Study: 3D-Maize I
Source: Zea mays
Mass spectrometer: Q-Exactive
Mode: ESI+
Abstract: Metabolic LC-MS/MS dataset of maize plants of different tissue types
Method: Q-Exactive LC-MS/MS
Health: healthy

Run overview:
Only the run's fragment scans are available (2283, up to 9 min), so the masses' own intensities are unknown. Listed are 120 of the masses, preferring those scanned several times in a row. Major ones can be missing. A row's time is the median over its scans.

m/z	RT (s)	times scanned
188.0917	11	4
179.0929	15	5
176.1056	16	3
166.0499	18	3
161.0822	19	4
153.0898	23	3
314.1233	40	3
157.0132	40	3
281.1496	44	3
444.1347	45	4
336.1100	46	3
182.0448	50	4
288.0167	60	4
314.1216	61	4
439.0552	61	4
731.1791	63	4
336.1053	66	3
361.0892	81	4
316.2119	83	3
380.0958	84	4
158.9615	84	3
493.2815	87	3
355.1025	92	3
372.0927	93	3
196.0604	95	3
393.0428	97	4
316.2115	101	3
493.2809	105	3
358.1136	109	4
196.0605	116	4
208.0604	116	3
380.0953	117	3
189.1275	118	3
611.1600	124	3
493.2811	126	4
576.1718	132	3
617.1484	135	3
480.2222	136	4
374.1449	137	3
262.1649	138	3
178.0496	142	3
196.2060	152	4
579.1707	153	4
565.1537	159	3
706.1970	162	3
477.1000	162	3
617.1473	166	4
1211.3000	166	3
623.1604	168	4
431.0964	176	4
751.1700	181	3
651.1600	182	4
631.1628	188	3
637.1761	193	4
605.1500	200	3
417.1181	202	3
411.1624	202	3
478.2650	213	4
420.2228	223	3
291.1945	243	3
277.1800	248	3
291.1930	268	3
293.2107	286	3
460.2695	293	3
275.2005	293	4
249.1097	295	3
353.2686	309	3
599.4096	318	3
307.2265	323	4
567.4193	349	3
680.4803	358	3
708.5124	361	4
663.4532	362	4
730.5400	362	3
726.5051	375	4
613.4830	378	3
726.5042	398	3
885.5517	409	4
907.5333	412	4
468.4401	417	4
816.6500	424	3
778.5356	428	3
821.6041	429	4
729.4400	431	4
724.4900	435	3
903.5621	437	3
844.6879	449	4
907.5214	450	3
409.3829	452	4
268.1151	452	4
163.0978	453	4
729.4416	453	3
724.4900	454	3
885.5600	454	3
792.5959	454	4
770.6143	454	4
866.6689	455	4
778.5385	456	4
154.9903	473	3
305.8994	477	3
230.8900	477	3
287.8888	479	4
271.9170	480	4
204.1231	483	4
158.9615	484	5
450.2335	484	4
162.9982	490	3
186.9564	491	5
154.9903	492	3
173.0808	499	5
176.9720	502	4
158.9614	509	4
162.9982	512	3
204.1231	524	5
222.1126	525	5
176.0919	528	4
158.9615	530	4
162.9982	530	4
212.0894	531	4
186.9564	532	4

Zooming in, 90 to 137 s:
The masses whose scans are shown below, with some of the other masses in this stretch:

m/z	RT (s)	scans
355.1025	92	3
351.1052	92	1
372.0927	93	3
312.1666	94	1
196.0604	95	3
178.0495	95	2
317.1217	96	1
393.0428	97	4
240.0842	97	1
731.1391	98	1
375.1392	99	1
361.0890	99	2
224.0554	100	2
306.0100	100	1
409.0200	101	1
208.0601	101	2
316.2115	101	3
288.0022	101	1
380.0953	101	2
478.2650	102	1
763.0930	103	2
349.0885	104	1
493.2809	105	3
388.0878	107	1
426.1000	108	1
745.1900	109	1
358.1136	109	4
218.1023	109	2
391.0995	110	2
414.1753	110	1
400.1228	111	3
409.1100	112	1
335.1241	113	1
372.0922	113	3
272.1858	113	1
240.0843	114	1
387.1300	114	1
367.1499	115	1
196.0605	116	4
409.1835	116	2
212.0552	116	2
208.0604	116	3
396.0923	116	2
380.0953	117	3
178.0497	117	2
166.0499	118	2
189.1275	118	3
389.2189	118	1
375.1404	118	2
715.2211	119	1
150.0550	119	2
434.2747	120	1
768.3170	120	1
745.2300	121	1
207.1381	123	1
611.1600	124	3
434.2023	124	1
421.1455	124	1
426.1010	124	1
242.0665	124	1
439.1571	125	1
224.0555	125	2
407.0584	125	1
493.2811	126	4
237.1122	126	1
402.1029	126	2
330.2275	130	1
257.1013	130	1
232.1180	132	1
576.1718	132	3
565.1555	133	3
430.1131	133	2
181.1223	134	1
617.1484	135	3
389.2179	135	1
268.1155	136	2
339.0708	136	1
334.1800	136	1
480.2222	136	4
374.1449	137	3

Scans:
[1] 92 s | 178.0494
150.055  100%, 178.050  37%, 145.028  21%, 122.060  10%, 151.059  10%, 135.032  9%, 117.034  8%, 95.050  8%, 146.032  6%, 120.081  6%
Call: Ion C9H8NO3+, likely [M+H]+ of C9H7NO3; structure open. (p = 0.81).
Annotated peaks: 95.050: C6H7O+ loss of C3HNO2 | 117.034: C8H5O+ loss of CH3NO2 | 122.060: C7H8NO+ loss of C2O2 | 150.055: C8H8NO2+ loss of CO | 178.050: C9H8NO3+ precursor
Candidates for C9H7NO3 [M+H]+, with the chance of each: 0.18 5-Methoxyisatin, COc1ccc2c(c1)C(=O)C(=O)N2 | 0.82 other

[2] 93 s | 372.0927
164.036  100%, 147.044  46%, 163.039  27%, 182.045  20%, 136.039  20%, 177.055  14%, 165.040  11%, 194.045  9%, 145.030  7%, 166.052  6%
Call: Tentative composition C15H18NO10+. (p = 0.51).
Annotated peaks: 136.039: C7H6NO2+ | 147.044: C9H7O2+ | 163.039: C9H7O3+ | 177.055: C10H9O3+ | 182.045: C8H8NO4+ | 194.045: C9H8NO4+

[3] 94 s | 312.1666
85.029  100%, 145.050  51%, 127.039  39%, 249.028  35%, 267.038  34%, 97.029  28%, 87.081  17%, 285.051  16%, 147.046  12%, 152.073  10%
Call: Ion C12H26NO8+, likely [M+NH4]+ of C12H22O8; structure open. This scan alone may not settle the call. (p = 0.79).
Annotated peaks: 85.029: C4H5O2+ | 87.081: C5H11O+ | 97.029: C5H5O2+ | 127.039: C6H7O3+ | 145.050: C6H9O4+

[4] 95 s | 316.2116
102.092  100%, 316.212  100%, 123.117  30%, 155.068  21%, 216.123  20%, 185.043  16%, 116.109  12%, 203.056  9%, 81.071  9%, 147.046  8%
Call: Tentatively COC(=O)CCC(=O)OCCN1C(C)(C)CC(O)CC1(C)C or a related isomer (C16H29NO5, [M+H]+). This scan alone may not settle the call. (p = 0.52).
Annotated peaks: 102.092: C5H12NO+ | 123.117: C9H15+ | 216.123: C10H18NO4+ | 316.212: C16H30NO5+ precursor
Candidates for C16H29NO5 [M+H]+, with the chance of each: 0.29 COC(=O)CCC(=O)OCCN1C(C)(C)CC(O)CC1(C)C | 0.06 C=C(CC(=O)OC)OOCCN1C(C)(C)CC(O)CC1(C)C | 0.04 COC(=O)CCC(=O)OCCN1C(C)(C)CCC(O)C1(C)C | 0.03 COC(=O)CCC(=O)OC1CC(C)(C)N(CCO)C(C)(C)C1 (in silico) | 0.58 other

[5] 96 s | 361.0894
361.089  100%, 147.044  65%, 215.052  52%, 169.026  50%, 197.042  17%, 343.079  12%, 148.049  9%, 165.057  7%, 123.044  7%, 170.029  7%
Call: Ion formula C16H18NaO8+; adduct and structure open. (p = 1.00). Likely class: Organooxygen compounds.
Annotated peaks: 123.044: C7H7O2+ | 147.044: C9H7O2+ | 169.026: C9H6NaO2+ | 197.042: C7H10NaO5+ | 215.052: C7H12NaO6+ | 343.079: C16H16NaO7+ loss of H2O | 361.089: C16H18NaO8+ precursor

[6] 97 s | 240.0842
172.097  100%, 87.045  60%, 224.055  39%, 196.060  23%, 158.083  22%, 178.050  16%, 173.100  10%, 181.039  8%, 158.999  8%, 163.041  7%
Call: Ion C9H15NNaO5+, likely [M+Na]+ of C9H15NO5; structure open. (p = 0.92). Likely class: Carboxylic acids and derivatives. Another ion of the same compound would help confirm this.
Annotated peaks: 87.045: C4H7O2+ | 172.097: C8H14NO3+ loss of CHNaO2

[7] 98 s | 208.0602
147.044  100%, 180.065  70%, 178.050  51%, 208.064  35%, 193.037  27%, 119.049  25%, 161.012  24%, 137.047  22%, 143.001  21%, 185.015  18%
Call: Ion formula C10H10NO4+; adduct and structure open. (p = 0.96).
Annotated peaks: 119.049: C8H7O+ loss of C2H3NO3 | 137.047: C7H7NO2+• | 147.044: C9H7O2+ loss of CH3NO2 | 178.050: C9H8NO3+ loss of CH2O | 180.065: C9H10NO3+ loss of CO | 193.037: C9H7NO4+•

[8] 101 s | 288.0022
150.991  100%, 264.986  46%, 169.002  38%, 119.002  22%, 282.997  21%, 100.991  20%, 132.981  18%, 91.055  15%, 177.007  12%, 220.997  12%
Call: Likely calcium adduct ion: CaC9H9N2O5Na+. (p = 0.73)

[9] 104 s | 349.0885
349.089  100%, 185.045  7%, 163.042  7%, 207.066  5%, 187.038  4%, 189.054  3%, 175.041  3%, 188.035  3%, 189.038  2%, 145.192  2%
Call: Tentative composition C15H18NaO8+. Another ion of the same compound would help confirm this.

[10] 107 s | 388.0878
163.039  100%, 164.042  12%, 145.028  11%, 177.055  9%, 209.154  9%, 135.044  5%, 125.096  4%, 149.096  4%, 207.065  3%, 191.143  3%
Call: Ion C15H18NO11+, likely [M+NH4]+ of C15H14O11; structure open. (p = 0.87).
Annotated peaks: 125.096: C8H13O+ | 135.044: C8H7O2+ | 145.028: C9H5O2+ | 149.096: C10H13O+ | 163.039: C9H7O3+ | 177.055: C10H9O3+
Candidates for C15H14O11 [M+NH4]+, with the chance of each: 0.23 2-O-Caffeoylhydroxycitric acid, O=C(O)CC(O)(C(=O)O)C(OC(=O)C=Cc1ccc(O)c(O)c1)C(=O)O | 0.77 other

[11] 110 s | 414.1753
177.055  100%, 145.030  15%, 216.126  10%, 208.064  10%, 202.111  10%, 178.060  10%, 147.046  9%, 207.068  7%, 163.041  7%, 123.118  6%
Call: Tentative composition C19H28NO9+. (p = 0.61).
Annotated peaks: 123.118: C9H15+ | 177.055: C10H9O3+

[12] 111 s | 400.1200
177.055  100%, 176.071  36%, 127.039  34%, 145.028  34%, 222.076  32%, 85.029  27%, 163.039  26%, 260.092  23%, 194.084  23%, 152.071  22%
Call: Fragments with one fitting formula: 127.039 C6H7O3+, 85.029 C4H5O2+.

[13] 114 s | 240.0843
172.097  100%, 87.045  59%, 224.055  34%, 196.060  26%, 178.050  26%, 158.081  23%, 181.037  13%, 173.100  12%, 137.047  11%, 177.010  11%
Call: Ion C9H15NNaO5+, likely [M+Na]+ of C9H15NO5; structure open. Another ion of the same compound would help confirm this. (p = 0.75).
Annotated peaks: 87.045: C4H7O2+ | 137.047: C7H7NO2+• | 158.081: C7H12NO3+ loss of C2H3NaO2 | 172.097: C8H14NO3+ loss of CHNaO2

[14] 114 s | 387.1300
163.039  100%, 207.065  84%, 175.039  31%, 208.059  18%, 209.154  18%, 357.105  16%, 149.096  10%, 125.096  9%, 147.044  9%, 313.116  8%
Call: Ion C17H23O10+, likely [M+H]+ of C17H22O10; structure open. (p = 0.85).
Annotated peaks: 125.096: C8H13O+ | 147.044: C9H7O2+ | 149.096: C10H13O+ | 163.039: C9H7O3+ | 175.039: C10H7O3+ | 207.065: C11H11O4+ | 209.154: C13H21O2+

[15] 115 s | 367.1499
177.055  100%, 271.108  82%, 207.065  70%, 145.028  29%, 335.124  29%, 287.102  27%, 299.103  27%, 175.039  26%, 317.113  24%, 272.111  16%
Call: Ion C17H23N2O7+, likely [M+H]+ of C17H22N2O7; structure open. (p = 0.78).
Annotated peaks: 145.028: C9H5O2+ | 175.039: C10H7O3+ | 177.055: C10H9O3+ | 207.065: C11H11O4+ | 271.108: C15H15N2O3+ | 287.102: C15H15N2O4+ | 299.103: C16H15N2O4+ | 317.113: C16H17N2O5+ | 335.124: C16H19N2O6+ loss of CH4O

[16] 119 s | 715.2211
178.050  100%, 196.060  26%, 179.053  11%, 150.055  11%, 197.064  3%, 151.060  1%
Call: Tentative composition C30H39N2O18+. (p = 0.84).
Annotated peaks: 150.055: C8H8NO2+ | 178.050: C9H8NO3+ | 196.060: C9H10NO4+

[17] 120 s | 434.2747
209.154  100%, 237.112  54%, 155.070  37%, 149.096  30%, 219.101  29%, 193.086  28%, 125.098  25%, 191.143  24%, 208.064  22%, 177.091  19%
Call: Ion C21H40NO8+, likely [M+NH4]+ of C21H36O8; structure open. (p = 0.74).
Annotated peaks: 149.096: C10H13O+ | 155.070: C8H11O3+ | 177.091: C11H13O2+ | 191.143: C13H19O+ | 193.086: C11H13O3+ | 209.154: C13H21O2+ | 219.101: C13H15O3+ | 237.112: C13H17O4+

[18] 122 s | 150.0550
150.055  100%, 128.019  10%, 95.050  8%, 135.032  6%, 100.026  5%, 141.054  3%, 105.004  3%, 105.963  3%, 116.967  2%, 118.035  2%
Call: Tentative composition C8H8NO2+. This scan alone may not settle the call.

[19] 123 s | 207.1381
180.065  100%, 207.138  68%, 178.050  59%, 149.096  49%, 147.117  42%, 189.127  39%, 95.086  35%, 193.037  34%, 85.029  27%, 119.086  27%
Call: Ion C13H19O2+, likely [M+H]+ of C13H18O2; structure open. (p = 0.82).
Annotated peaks: 85.029: C4H5O2+ | 95.086: C7H11+ | 119.086: C9H11+ loss of C4H8O2 | 147.117: C11H15+ loss of C2H4O2 | 149.096: C10H13O+ loss of C3H6O | 189.127: C13H17O+ loss of H2O | 207.138: C13H19O2+ precursor

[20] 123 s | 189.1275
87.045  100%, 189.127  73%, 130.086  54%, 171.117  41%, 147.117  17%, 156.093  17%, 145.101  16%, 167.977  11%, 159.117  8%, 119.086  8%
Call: Ion formula C13H17O+; adduct and structure open. This scan alone may not settle the call. Some main peaks are unassigned, so the spectrum may be mixed.

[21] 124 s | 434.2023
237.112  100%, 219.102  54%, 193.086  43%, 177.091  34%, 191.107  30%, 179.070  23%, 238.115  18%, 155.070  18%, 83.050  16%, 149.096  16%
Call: Ion C19H32NO10+, likely [M+NH4]+ of C19H28O10; structure open. (p = 0.95).
Annotated peaks: 83.050: C5H7O+ | 149.096: C10H13O+ | 155.070: C8H11O3+ | 177.091: C11H13O2+ | 179.070: C10H11O3+ | 191.107: C12H15O2+ | 193.086: C11H13O3+ | 219.102: C13H15O3+ | 237.112: C13H17O4+

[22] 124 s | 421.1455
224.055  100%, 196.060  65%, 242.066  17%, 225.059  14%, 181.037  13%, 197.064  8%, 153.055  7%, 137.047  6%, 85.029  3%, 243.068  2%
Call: Ion formula C16H25N2O11+; adduct and structure open. (p = 1.00). Likely class: Organooxygen compounds.
Annotated peaks: 153.055: C8H9O3+ | 181.037: C8H7NO4+• | 196.060: C9H10NO4+ | 224.055: C10H10NO5+ | 242.066: C10H12NO6+

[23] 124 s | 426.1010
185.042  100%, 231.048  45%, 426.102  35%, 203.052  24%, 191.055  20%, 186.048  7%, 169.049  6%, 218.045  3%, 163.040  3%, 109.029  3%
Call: Ion C16H21NNaO11+, likely [M+Na]+ of C16H21NO11; structure open. (p = 0.95). Likely class: Organooxygen compounds.
Annotated peaks: 185.042: C6H10NaO5+ | 191.055: C7H11O6+ | 203.052: C6H12NaO6+ | 231.048: C7H12NaO7+ | 426.102: C16H21NNaO11+ precursor
Candidates for C16H21NO11 [M+Na]+, with the chance of each: 0.46 COc1ccc2c(c1OC)OC(OC1OC(CO)C(O)C(O)C1O)C(=O)N2O | 0.05 COc1ccc2c(c1)OC(O)(C1(O)C(O)OC(CO)C(O)C1O)C(=O)N2OC | 0.04 COc1cc2c(cc1OC)N(O)C(=O)C(OC1OC(CO)C(O)C(O)C1O)O2 (in silico) | 0.04 COc1c(CO)ccc2c1OC(OC1OC(CO)C(O)C(O)C1O)C(=O)N2O | 0.41 other

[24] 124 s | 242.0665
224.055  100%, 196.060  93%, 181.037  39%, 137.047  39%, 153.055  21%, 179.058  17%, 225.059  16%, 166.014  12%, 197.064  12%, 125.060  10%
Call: Ion formula C10H12NO6+; adduct and structure open. (p = 1.00).
Annotated peaks: 125.060: C7H9O2+ | 137.047: C7H7NO2+• | 153.055: C8H9O3+ loss of C2H3NO3 | 166.014: C7H4NO4+ loss of C3H8O2 | 179.058: C9H9NO3+• | 181.037: C8H7NO4+• | 196.060: C9H10NO4+ loss of CH2O2 | 224.055: C10H10NO5+ loss of H2O

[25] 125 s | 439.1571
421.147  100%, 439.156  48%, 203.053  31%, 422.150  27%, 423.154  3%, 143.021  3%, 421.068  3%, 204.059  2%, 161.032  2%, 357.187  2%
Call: Appears at about the same time as scan 21, and the two masses fit one molecule, C19H28O10, as [M+NH4]+ there and [M+Na]+ here. That would make the ion C19H28NaO10+.
Annotated peaks: 203.053: C6H12NaO6+ | 421.147: C19H26NaO9+ loss of H2O | 439.156: C19H28NaO10+ precursor

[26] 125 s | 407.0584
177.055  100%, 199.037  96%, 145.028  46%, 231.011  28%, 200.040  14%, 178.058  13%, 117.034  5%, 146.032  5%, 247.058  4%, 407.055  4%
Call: Ion C16H16NaO11+, likely [M+Na]+ of C16H16O11; structure open. (p = 0.99).
Annotated peaks: 117.034: C8H5O+ | 145.028: C9H5O2+ | 177.055: C10H9O3+ | 199.037: C10H8NaO3+ | 231.011: C6H8NaO8+ | 247.058: C11H12NaO5+ | 407.055: C16H16NaO11+ precursor
Candidates for C16H16O11 [M+Na]+, with the chance of each: 0.45 2-Feruloylhydroxycitric acid, COc1cc(C=CC(=O)OC(C(=O)O)C(O)(CC(=O)O)C(=O)O)ccc1O | 0.55 other

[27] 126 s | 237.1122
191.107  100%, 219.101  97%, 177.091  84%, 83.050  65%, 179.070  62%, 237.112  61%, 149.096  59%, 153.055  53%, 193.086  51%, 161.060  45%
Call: Ion formula C13H17O4+; adduct and structure open. (p = 1.00).
Annotated peaks: 83.050: C5H7O+ | 149.096: C10H13O+ loss of C3H4O3 | 153.055: C8H9O3+ loss of C5H8O | 161.060: C10H9O2+ loss of C3H8O2 | 177.091: C11H13O2+ loss of C2H4O2 | 179.070: C10H11O3+ loss of C3H6O | 191.107: C12H15O2+ loss of CH2O2 | 193.086: C11H13O3+ loss of C2H4O | 219.101: C13H15O3+ loss of H2O | 237.112: C13H17O4+ precursor

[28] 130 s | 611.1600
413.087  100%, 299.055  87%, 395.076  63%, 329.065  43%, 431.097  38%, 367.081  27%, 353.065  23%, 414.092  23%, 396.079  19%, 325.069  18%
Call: Ion formula C27H31O16+; adduct and structure open. (p = 1.00). Likely class: Flavonoids.
Annotated peaks: 299.055: C16H11O6+ | 329.065: C17H13O7+ | 353.065: C19H13O7+ | 367.081: C20H15O7+ | 413.087: C21H17O9+ | 431.097: C21H19O10+

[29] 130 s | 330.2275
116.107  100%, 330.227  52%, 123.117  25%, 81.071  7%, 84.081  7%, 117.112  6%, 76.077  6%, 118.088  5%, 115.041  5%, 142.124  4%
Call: Candidate ion formulas, none certain: C17H32NO5+ 0.56. The first would be C17H31NO5 as [M+H]+. If C17H32NO5+: fragments: 123.117 C9H15+, 116.107 C6H14NO+, 84.081 C5H10N+, 81.071 C6H9+.

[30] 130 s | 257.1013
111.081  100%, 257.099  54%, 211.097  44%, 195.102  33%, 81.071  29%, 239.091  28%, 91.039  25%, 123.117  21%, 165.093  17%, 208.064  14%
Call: Precursor loses H2O to 239.091, CH2O2 to 211.097. Candidate ion formulas, none certain: C12H17O6+ 0.69. The first would be C12H16O6 as [M+H]+. If C12H17O6+: assigned ions: 211.097 C11H15O4+, 195.102 C11H15O3+, 123.117 C9H15+, 111.081 C7H11O+, 91.039 C3H7O3+.

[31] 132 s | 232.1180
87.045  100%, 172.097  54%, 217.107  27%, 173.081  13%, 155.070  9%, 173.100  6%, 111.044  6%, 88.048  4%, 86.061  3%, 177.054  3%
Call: Ion C10H18NO5+, likely [M+H]+ of C10H17NO5; structure open. (p = 0.91). Likely class: Carboxylic acids and derivatives.
Annotated peaks: 87.045: C4H7O2+ | 111.044: C6H7O2+ | 155.070: C8H11O3+ loss of C2H7NO2 | 172.097: C8H14NO3+ loss of C2H4O2 | 173.081: C8H13O4+ loss of C2H5NO
Candidates for C10H17NO5 [M+H]+, with the chance of each: 0.16 2-[acetyl(2-acetyloxyethyl)amino]ethyl acetate, CC(=O)OCCN(CCOC(C)=O)C(C)=O | 0.84 other

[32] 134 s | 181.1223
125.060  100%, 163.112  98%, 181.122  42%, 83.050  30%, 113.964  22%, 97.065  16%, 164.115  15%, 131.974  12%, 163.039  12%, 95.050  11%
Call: Ion formula C11H17O2+; adduct and structure open. (p = 1.00).
Annotated peaks: 83.050: C5H7O+ loss of C6H10O | 95.050: C6H7O+ loss of C5H10O | 97.065: C6H9O+ loss of C5H8O | 125.060: C7H9O2+ loss of C4H8 | 163.112: C11H15O+ loss of H2O | 181.122: C11H17O2+ precursor

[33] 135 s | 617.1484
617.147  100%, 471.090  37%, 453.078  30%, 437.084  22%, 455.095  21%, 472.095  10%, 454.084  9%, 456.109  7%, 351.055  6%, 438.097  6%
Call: Likely 2''-O-rhamnosylisoorietin, CC1OC(OC2C(c3c(O)cc4oc(-c5ccc(O)c(O)c5)cc(=O)c4c3O)OC(CO)C(O)C2O)C(O)C(O)C1O or a close isomer (C27H30O15, [M+Na]+). (p = 0.89).
Annotated peaks: 351.055: C10H16NaO12+ | 437.084: C21H18NaO9+ | 455.095: C21H20NaO10+ | 471.090: C21H20NaO11+ | 617.147: C27H30NaO15+ precursor

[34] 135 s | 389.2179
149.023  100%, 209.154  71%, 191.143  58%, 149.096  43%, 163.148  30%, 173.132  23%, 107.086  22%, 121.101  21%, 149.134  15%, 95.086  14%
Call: Ion C19H33O8+, likely [M+H]+ of C19H32O8; structure open. (p = 0.97).
Annotated peaks: 95.086: C7H11+ | 107.086: C8H11+ | 149.023: C8H5O3+ | 149.096: C10H13O+ | 163.148: C12H19+ | 173.132: C13H17+ | 191.143: C13H19O+ | 209.154: C13H21O2+

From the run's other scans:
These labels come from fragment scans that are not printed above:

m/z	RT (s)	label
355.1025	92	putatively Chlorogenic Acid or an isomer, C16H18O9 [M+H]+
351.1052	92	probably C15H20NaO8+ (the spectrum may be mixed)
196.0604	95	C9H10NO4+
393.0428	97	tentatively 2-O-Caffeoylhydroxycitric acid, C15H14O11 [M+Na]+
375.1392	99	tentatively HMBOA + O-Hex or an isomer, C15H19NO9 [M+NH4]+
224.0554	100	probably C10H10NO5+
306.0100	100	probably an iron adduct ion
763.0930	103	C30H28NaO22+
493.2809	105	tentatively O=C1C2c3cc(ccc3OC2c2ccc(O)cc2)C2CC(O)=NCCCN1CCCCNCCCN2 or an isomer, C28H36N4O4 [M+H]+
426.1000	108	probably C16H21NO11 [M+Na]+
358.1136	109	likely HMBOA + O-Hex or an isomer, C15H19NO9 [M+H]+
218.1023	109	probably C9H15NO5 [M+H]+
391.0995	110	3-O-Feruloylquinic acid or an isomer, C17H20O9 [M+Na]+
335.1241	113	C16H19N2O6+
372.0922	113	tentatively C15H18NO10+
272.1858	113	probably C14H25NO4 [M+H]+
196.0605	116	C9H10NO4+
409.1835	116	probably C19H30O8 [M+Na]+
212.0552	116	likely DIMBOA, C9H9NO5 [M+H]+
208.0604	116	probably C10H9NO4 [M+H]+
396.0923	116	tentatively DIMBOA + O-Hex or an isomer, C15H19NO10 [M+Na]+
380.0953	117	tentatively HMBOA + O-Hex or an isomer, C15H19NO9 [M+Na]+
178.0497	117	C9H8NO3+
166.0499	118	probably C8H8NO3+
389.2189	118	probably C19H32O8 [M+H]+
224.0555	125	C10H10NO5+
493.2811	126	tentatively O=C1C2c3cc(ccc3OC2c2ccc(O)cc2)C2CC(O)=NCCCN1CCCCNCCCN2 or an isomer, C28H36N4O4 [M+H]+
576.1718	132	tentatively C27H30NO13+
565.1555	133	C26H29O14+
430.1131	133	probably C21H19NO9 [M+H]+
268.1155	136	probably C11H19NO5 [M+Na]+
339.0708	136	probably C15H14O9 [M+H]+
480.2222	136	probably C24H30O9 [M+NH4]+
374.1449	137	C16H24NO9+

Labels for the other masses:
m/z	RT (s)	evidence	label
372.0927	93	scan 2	tentatively C15H18NO10+
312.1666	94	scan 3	probably C12H22O8 [M+NH4]+
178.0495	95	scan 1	probably C9H7NO3 [M+H]+
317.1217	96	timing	probably [M+Na]+ of the molecule that gives 312.1666 (C12H22O8)
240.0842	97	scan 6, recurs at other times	probably C9H15NO5 [M+Na]+ (perhaps background, or a peak's tail)
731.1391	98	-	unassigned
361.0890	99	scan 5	C16H18NaO8+
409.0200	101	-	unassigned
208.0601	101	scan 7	C10H10NO4+
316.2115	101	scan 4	tentatively COC(=O)CCC(=O)OCCN1C(C)(C)CC(O)CC1(C)C or an isomer, C16H29NO5 [M+H]+, usually a lab contaminant
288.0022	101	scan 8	probably a calcium adduct ion
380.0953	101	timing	probably [M+Na]+ of the molecule that gives 375.1392 (tentatively HMBOA + O-Hex or an isomer)
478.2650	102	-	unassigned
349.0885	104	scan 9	tentatively C15H18NaO8+
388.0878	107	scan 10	probably C15H14O11 [M+NH4]+
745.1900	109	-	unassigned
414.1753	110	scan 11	tentatively C19H28NO9+
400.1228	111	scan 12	unassigned
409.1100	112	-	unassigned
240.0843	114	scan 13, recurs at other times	probably C9H15NO5 [M+Na]+ (perhaps background, or a peak's tail)
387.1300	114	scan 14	probably C17H22O10 [M+H]+
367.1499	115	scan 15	probably C17H22N2O7 [M+H]+
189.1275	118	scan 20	probably C13H17O+ (the spectrum may be mixed)
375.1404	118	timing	probably [M+NH4]+ of the molecule that gives 380.0953 (tentatively HMBOA + O-Hex or an isomer)
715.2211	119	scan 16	tentatively C30H39N2O18+
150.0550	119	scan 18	tentatively C8H8NO2+
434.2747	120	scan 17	probably C21H36O8 [M+NH4]+
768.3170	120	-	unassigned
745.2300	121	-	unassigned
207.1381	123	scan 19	probably C13H18O2 [M+H]+
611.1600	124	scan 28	C27H31O16+
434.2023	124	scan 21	probably C19H28O10 [M+NH4]+
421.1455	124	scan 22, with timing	probably [M+NH4]+ of the molecule that gives 426.1010 (C16H21NO11)
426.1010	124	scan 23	probably C16H21NO11 [M+Na]+
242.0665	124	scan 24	C10H12NO6+
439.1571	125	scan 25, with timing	probably [M+Na]+ of the molecule that gives 434.2023 (C19H28O10)
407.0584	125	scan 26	probably C16H16O11 [M+Na]+
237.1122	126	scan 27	C13H17O4+
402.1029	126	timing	probably [M+NH4]+ of the molecule that gives 407.0584 (C16H16O11)
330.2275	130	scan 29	unassigned
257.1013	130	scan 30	unassigned
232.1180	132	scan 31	probably C10H17NO5 [M+H]+
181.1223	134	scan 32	C11H17O2+
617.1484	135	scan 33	likely 2''-O-rhamnosylisoorietin or an isomer, C27H30O15 [M+Na]+
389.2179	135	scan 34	probably C19H32O8 [M+H]+
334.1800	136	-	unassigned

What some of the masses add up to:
- At 94 s, 2 masses probably come from one molecule, C12H22O8: 312.1666 [M+NH4]+ and 317.1217 [M+Na]+.
- At 99 s, 2 masses probably come from one molecule, tentatively HMBOA + O-Hex or an isomer (C15H19NO9): 375.1392 [M+NH4]+ and 380.0953 [M+Na]+.
- At 117 s, 2 masses probably come from one molecule, tentatively HMBOA + O-Hex or an isomer (C15H19NO9): 380.0953 [M+Na]+ and 375.1404 [M+NH4]+.
- At 124 s, 2 masses probably come from one molecule, C19H28O10: 434.2023 [M+NH4]+ and 439.1571 [M+Na]+.
- At 124 s, 2 masses probably come from one molecule, C16H21NO11: 426.1010 [M+Na]+ and 421.1455 [M+NH4]+.
- At 125 s, 2 masses probably come from one molecule, C16H16O11: 407.0584 [M+Na]+ and 402.1029 [M+NH4]+.